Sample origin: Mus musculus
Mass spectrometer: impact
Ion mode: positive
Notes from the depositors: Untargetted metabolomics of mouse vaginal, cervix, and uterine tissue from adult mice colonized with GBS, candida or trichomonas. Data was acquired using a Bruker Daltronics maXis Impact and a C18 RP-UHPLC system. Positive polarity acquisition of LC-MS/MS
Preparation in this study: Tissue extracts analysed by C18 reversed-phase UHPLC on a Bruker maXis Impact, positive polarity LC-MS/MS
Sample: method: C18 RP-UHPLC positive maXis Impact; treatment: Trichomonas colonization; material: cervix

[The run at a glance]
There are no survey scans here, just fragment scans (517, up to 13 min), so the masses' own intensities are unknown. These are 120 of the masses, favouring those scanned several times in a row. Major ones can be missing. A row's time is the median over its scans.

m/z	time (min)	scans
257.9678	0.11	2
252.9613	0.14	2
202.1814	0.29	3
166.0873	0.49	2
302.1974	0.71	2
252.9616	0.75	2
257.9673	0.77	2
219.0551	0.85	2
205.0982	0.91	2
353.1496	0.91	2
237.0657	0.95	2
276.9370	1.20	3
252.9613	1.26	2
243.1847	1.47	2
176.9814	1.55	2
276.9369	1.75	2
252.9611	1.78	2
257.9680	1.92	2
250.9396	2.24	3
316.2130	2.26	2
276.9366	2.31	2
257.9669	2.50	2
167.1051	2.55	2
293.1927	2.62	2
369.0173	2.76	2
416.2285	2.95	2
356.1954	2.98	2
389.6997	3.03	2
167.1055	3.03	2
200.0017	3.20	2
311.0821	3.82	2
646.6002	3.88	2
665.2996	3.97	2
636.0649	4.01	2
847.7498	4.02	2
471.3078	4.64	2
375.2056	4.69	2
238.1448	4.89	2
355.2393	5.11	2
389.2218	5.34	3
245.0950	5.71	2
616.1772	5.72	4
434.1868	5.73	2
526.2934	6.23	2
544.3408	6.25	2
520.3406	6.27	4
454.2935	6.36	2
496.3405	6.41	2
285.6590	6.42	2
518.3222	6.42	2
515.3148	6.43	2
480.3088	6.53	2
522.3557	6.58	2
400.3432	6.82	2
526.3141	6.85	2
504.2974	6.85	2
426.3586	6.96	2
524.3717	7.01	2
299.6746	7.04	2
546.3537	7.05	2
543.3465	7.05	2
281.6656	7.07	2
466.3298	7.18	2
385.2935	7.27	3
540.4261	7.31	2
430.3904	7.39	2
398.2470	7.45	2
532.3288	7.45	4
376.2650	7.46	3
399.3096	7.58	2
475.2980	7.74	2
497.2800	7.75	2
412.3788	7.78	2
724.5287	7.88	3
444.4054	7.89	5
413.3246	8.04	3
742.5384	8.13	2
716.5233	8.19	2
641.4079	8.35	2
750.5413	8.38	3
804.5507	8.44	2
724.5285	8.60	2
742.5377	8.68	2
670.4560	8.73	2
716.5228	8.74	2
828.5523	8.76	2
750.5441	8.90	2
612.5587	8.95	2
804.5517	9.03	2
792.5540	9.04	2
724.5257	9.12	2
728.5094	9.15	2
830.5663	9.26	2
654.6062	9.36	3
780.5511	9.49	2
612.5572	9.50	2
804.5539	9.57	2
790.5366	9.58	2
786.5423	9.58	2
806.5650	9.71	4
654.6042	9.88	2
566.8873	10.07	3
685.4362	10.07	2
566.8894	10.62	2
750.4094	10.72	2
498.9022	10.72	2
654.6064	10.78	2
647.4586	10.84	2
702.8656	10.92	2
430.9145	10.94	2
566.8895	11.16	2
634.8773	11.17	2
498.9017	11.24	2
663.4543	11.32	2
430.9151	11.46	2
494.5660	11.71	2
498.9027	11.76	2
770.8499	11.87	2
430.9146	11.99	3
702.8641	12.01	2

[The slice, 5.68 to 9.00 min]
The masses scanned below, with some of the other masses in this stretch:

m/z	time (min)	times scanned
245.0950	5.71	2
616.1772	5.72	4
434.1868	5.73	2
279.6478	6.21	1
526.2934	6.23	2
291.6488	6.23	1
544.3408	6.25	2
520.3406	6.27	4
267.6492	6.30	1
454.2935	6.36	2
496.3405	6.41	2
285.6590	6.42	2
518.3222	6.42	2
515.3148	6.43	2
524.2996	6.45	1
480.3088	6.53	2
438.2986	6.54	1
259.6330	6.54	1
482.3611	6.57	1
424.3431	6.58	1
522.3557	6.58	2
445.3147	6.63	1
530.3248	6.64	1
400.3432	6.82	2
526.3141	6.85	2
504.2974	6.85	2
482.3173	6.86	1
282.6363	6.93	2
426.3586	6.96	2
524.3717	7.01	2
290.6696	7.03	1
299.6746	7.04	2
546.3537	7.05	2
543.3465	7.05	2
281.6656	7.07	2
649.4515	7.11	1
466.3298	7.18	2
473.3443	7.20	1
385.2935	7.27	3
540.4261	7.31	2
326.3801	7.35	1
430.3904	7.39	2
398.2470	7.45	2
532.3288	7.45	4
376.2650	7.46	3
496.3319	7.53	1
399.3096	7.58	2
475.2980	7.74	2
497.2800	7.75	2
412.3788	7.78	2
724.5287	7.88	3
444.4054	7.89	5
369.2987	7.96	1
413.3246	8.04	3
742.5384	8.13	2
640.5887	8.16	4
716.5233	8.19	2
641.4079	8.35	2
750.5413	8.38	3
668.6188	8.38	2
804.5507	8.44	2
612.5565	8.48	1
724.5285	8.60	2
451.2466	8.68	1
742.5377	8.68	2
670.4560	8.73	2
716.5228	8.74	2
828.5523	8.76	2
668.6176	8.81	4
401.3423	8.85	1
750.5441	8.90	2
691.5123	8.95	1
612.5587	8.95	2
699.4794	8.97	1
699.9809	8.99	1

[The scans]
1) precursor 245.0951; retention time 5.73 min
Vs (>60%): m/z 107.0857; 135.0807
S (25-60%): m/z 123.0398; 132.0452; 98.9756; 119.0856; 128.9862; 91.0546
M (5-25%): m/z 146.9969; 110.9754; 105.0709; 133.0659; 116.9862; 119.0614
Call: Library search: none. No formula scored well. Fragments with one fitting formula: 119.0856 C9H11+, 107.0857 C8H11+, 105.0709 C8H9+, 91.0546 C7H7+. Commonly read as 91.0546 (benzyl or tropylium), though other structures fit.

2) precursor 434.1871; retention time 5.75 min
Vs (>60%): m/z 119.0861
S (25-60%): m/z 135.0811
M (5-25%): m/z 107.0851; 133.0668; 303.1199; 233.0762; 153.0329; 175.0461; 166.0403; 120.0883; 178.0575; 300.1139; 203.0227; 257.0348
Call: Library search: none. No formula scored well. Fragments with one fitting formula: 135.0811 C9H11O+, 119.0861 C9H11+.

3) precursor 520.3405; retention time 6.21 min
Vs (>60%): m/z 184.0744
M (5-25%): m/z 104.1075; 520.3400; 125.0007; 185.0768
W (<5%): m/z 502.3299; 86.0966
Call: Fragments: 184.0744 C5H15NO4P+, 104.1075 C5H14NO+. Lipid: LPC 18:2 (C26H50NO7P, [M+H]+).

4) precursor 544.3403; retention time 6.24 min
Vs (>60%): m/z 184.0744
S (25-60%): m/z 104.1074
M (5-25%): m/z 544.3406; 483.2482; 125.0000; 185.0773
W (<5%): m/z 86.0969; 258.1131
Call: Assigned ions: 184.0744 C5H15NO4P+, 104.1074 C5H14NO+. Lipid: LPC 20:4 (C28H50NO7P, [M+H]+).

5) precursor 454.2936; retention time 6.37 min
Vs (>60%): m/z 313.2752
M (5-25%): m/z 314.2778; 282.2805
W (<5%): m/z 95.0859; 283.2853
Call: Fragment formulas: 313.2752 C19H37O3+, 282.2805 C18H36NO+, 95.0859 C7H11+. [M+H]+ of LPE 16:0, C21H44NO7P (rule-based lipid annotation).

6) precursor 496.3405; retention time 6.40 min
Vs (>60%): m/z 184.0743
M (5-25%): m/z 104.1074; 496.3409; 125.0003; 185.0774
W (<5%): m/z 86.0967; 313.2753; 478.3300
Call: Assigned product ions: 313.2753 C19H37O3+, 184.0743 C5H15NO4P+, 125.0003 C2H6O4P+, 104.1074 C5H14NO+, 86.0967 C5H12N+. Fragments are those of a lysophosphatidylcholine. Mass fits LPC 16:0, C24H50NO7P, as [M+H]+.

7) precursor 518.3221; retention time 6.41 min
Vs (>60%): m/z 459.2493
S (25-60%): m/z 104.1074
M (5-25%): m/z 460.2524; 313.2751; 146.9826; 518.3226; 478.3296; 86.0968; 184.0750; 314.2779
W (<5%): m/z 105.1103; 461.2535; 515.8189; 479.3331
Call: Elutes with scan 6, and together they fit one molecule, C24H50NO7P, as [M+H]+ there and [M+Na]+ here. Peaks explained: 459.2493 C21H41NaO7P+, 313.2751 C19H37O3+, 146.9826 C2H5NaO4P+, 104.1074 C5H14NO+. Level 3: C24H50NO7P | [M+Na]+ | LPC 16:0 or isomer. Branching and the place of the chain on the backbone are not determined.

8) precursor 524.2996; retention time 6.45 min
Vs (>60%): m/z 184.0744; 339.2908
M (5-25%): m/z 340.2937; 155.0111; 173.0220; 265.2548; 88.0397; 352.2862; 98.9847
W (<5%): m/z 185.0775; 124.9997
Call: Assigned ions: 339.2908 C21H39O3+, 184.0744 C5H15NO4P+, 173.0220 C3H10O6P+, 155.0111 C3H8O5P+. [M+H]+ of LPS 18:1, C24H46NO9P.

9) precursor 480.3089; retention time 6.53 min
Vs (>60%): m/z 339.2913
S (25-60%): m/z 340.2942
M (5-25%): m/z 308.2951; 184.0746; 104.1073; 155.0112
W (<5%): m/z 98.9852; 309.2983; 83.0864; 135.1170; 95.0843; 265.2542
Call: Fragments: 339.2913 C21H39O3+, 308.2951 C20H38NO+, 184.0746 C5H15NO4P+, 155.0112 C3H8O5P+, 104.1073 C5H14NO+. The ion is C23H47NO7P+. Class: Glycerophospholipids.

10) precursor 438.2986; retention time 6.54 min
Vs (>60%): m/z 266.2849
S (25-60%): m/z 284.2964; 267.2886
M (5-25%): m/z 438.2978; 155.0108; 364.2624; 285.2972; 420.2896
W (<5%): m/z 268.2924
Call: Assigned ions: 284.2964 C18H38NO+, 266.2849 C18H36N+. C21H44NO6P, [M+H]+: LPE O-16:1 or an isomer (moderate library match). Class: ether lysophosphatidylethanolamine.

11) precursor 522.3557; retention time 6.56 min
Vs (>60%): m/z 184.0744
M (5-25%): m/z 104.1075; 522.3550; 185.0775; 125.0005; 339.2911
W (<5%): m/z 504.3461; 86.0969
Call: Assigned ions: 339.2911 C21H39O3+, 184.0744 C5H15NO4P+, 125.0005 C2H6O4P+, 104.1075 C5H14NO+. Fragments are those of a lysophosphatidylcholine. Mass fits LPC 18:1, C26H52NO7P, as [M+H]+.

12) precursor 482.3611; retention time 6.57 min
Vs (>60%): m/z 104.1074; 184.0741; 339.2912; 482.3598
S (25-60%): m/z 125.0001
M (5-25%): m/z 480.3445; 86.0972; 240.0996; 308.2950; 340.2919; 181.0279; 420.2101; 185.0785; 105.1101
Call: Marker ions: 184.0741 phosphocholine head group, 104.1074 choline. Level 3: C24H52NO6P | [M+H]+ | LPC O-16:0 or isomer. Branching and the place of the chain on the backbone are not determined. (ether lysophosphatidylcholine)

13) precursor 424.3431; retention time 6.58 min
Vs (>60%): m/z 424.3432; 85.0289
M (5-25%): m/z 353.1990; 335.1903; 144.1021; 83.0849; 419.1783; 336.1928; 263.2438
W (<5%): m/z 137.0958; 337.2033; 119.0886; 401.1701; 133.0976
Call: Assigned product ions: 144.1021 C7H14NO2+, 85.0289 C4H5O2+. The ion is C25H46NO4+. Class: Fatty Acyls.

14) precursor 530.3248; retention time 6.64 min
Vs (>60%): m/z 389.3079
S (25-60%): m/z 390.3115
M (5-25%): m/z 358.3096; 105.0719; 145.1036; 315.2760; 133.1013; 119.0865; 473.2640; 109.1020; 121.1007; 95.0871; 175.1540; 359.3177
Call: Assigned ions: 389.3079 C25H41O3+, 133.1013 C10H13+, 119.0865 C9H11+. Fragments are those of a lysophosphatidylethanolamine. Mass fits LPE 22:4, C27H48NO7P, as [M+H]+.

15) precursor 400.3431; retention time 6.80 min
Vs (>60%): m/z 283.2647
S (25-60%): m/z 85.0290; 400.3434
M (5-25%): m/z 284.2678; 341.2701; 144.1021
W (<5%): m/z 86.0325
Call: Fragment formulas: 341.2701 C20H37O4+, 283.2647 C18H35O2+, 144.1021 C7H14NO2+, 85.0290 C4H5O2+. acylcarnitine; CAR 16:0; C23H45NO4; [M+H]+. The spectrum gives chain length, not branching or attachment site.

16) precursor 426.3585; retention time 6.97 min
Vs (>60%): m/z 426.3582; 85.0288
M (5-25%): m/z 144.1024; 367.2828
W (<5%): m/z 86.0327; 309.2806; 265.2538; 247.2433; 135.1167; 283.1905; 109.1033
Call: Assigned ions: 309.2806 C20H37O2+, 265.2538 C18H33O+, 247.2433 C18H31+, 144.1024 C7H14NO2+, 135.1167 C10H15+, 85.0288 C4H5O2+. The ion is C25H48NO4+. Class: Fatty Acyls.

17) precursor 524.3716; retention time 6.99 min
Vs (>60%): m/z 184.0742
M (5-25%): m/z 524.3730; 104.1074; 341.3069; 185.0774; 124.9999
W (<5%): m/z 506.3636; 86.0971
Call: Fragments: 184.0742 C5H15NO4P+, 104.1074 C5H14NO+. lysophosphatidylcholine; LPC 18:0; C26H54NO7P; [M+H]+.

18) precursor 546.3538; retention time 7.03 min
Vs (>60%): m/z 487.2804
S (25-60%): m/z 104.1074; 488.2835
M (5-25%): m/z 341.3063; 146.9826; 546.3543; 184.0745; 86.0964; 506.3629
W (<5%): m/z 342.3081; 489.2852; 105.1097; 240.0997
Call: Elutes with scan 17, and together they fit one molecule, C26H54NO7P, as [M+H]+ there and [M+Na]+ here. Losses: C3H9N (trimethylamine) to 487.2804. Marker ions: 104.1074 choline. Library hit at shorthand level: LPC 18:0 | C26H54NO7P | [M+Na]+. Branching and the place of the chain on the backbone are not determined. (lysophosphatidylcholine)

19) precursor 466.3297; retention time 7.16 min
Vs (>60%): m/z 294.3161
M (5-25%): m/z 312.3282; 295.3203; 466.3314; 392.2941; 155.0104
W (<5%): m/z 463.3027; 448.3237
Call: Fragments: 312.3282 C20H42NO+, 294.3161 C20H40N+. Ion C23H49NO6P+, likely [M+H]+ of C23H48NO6P; structure open. Class: Glycerophospholipids.
Chance of each structure for C23H48NO6P [M+H]+:
- CCCCCCCCC=CCCCCCCCCNCCOP(=O)(O)OCC(O)CO (in silico) (0.09)
- something else (0.91)

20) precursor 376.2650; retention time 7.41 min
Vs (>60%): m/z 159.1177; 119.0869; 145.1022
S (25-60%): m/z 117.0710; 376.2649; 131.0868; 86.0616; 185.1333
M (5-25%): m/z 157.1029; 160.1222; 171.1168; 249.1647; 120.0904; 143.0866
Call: Fragments: 159.1177 C12H15+, 145.1022 C11H13+, 119.0869 C9H11+, 117.0710 C9H9+. The ion is C26H34NO+.

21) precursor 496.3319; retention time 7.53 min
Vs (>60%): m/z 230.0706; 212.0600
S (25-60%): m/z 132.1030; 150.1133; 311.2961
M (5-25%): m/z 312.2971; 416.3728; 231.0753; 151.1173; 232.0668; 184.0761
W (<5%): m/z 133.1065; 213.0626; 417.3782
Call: Ion C24H50NO7S+, likely [M+H]+ of C24H49NO7S; structure open.
Chance of each structure for C24H49NO7S [M+H]+:
- CCCCCCCCCCCCCCCCCC(=O)OCCN(CCO)CCOS(=O)(=O)O (in silico) (0.21)
- something else (0.79)

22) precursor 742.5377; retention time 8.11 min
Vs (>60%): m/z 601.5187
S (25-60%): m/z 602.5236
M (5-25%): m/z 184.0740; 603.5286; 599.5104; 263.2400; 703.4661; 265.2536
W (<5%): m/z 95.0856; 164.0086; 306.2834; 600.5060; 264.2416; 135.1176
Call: Fragment formulas: 265.2536 C18H33O+, 184.0740 C5H15NO4P+, 95.0856 C7H11+. The ion is C41H77NO8P+.

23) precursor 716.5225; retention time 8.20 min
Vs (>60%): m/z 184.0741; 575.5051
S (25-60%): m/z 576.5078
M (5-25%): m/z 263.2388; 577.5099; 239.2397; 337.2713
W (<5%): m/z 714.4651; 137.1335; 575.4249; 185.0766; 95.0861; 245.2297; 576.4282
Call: Fragments: 575.5051 C37H67O4+, 263.2388 C18H31O+, 184.0741 C5H15NO4P+. The ion is C39H75NO8P+. Class: Glycerophospholipids.

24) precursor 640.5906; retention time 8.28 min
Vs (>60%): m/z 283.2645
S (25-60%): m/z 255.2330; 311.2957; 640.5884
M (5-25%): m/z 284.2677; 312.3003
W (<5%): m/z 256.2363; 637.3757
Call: Fragment formulas: 311.2957 C20H39O2+, 283.2645 C18H35O2+, 255.2330 C16H31O2+. Ion formula probably C39H78NO5+.

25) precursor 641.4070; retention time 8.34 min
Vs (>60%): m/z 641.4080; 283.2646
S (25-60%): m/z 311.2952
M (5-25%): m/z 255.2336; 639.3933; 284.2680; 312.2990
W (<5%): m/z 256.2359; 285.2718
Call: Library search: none. Ranked ion formulas (unconfirmed): C38H57O8+, score 0.28.

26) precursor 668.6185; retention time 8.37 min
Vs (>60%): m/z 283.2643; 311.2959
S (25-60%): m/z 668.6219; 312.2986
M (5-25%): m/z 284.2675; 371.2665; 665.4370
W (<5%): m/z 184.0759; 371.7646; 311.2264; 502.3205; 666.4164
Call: Ion formula probably C41H82NO5+.

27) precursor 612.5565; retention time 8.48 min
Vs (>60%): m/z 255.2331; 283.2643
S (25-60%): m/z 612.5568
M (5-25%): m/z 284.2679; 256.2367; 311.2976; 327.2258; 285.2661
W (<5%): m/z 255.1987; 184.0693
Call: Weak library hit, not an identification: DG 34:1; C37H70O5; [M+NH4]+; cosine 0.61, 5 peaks. Ranked ion formulas (unconfirmed): C37H74NO5+, score 0.53. If C37H74NO5+: assigned ions: 283.2643 C18H35O2+, 255.2331 C16H31O2+.

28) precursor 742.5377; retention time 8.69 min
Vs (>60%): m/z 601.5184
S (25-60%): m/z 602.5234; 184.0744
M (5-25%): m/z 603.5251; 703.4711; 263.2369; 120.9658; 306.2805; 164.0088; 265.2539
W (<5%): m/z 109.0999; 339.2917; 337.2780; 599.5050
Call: The ion is C41H77NO8P+.

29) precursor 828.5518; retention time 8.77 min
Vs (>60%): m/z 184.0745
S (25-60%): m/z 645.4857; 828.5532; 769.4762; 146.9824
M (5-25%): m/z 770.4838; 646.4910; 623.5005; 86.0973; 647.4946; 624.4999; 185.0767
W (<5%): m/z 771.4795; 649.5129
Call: Fragment formulas: 146.9824 C2H5NaO4P+, 86.0973 C5H12N+. Ion formula probably C46H80NNaO8P+. Class: Glycerophospholipids.

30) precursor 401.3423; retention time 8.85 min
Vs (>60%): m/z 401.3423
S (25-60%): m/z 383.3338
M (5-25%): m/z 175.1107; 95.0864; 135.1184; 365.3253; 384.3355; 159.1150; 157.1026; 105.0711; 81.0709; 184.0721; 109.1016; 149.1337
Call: Peaks explained: 383.3338 C27H43O+, 95.0864 C7H11+. The ion is C27H45O2+.

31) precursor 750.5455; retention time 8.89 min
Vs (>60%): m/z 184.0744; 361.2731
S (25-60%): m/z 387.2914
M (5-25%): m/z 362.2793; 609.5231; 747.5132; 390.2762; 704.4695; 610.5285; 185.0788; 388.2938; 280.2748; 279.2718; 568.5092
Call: Assigned product ions: 387.2914 C25H39O3+, 184.0744 C5H15NO4P+. The ion is C43H77NO7P+.

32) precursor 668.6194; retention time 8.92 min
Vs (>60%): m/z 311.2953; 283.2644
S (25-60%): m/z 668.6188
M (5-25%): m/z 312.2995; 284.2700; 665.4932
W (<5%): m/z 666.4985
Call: Ion formula probably C41H82NO5+.

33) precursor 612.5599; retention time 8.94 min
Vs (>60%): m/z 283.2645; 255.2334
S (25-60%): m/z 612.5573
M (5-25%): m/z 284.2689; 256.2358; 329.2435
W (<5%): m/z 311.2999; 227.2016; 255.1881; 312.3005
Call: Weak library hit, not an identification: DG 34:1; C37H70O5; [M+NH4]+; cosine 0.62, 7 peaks. No formula scored well.

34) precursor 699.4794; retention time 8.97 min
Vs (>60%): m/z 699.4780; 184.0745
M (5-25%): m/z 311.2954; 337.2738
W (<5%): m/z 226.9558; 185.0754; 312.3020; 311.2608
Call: A weak lead: PC 30:4, C38H68NO8P, [M+H]+. The selected precursor is its M+1 isotope peak.

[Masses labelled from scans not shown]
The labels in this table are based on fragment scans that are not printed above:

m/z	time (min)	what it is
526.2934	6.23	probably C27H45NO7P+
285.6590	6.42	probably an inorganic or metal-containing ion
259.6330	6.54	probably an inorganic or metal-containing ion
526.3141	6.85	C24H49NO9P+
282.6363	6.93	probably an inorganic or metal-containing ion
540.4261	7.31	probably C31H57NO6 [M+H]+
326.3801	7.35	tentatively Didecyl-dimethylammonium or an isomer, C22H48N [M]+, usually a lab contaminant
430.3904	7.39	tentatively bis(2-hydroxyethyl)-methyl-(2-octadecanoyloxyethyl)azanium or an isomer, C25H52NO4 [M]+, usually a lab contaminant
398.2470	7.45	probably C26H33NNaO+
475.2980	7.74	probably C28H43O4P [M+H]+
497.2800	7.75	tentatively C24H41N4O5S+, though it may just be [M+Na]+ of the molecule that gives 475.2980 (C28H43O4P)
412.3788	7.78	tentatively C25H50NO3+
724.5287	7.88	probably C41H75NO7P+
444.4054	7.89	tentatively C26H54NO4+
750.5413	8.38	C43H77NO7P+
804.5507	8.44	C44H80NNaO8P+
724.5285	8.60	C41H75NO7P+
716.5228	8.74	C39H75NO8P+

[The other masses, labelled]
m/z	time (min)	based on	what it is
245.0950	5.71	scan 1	unknown
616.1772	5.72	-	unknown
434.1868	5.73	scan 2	unknown
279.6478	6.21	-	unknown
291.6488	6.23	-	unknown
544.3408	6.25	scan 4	LPC 20:4, C28H50NO7P [M+H]+
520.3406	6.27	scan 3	LPC 18:2, C26H50NO7P [M+H]+
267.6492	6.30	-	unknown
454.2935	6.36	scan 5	LPE 16:0, C21H44NO7P [M+H]+
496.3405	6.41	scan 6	LPC 16:0, C24H50NO7P [M+H]+
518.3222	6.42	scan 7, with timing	probably [M+Na]+ of the molecule that gives 496.3405 (LPC 16:0)
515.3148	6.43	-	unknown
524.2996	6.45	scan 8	LPS 18:1, C24H46NO9P [M+H]+
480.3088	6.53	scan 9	C23H47NO7P+
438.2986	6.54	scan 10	tentatively LPE O-16:1 or an isomer, C21H44NO6P [M+H]+
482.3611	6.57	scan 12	tentatively LPC O-16:0 or an isomer, C24H52NO6P [M+H]+
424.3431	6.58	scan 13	C25H46NO4+
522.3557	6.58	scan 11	LPC 18:1, C26H52NO7P [M+H]+
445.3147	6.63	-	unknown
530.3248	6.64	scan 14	LPE 22:4, C27H48NO7P [M+H]+
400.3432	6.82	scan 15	CAR 16:0, C23H45NO4 [M+H]+
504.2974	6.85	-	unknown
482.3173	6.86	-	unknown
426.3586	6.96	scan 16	C25H48NO4+
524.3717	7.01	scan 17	LPC 18:0, C26H54NO7P [M+H]+
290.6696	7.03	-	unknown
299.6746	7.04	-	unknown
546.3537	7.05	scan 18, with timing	probably [M+Na]+ of the molecule that gives 524.3717 (LPC 18:0)
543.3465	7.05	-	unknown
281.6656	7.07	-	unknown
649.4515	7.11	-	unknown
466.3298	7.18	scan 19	probably C23H48NO6P [M+H]+
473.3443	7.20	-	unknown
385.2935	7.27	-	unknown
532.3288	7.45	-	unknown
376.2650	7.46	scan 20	C26H34NO+
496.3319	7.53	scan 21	probably C24H49NO7S [M+H]+
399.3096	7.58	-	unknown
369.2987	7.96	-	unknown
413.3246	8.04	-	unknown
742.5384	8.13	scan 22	probably C41H77NO8P+
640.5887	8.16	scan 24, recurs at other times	tentatively C39H78NO5+ (perhaps background, or a peak's tail)
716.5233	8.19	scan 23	C39H75NO8P+
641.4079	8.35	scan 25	unknown
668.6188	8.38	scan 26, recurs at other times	tentatively C41H82NO5+ (perhaps background, or a peak's tail)
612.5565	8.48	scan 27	unknown
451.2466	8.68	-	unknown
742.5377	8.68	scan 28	probably C41H77NO8P+
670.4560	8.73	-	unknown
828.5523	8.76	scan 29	tentatively C46H80NNaO8P+
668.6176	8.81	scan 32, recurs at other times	tentatively C41H82NO5+ (perhaps background, or a peak's tail)
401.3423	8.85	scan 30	probably C27H45O2+
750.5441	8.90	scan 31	probably C43H77NO7P+
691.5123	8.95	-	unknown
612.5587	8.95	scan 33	unknown
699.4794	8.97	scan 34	perhaps an isotope peak of C38H69NO8P+
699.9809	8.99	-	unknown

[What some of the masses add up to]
- At 6.41 min, 2 masses probably come from one molecule, LPC 16:0 (C24H50NO7P): 496.3405 [M+H]+ and 518.3222 [M+Na]+.
- At 7.01 min, 2 masses probably come from one molecule, LPC 18:0 (C26H54NO7P): 524.3717 [M+H]+ and 546.3537 [M+Na]+.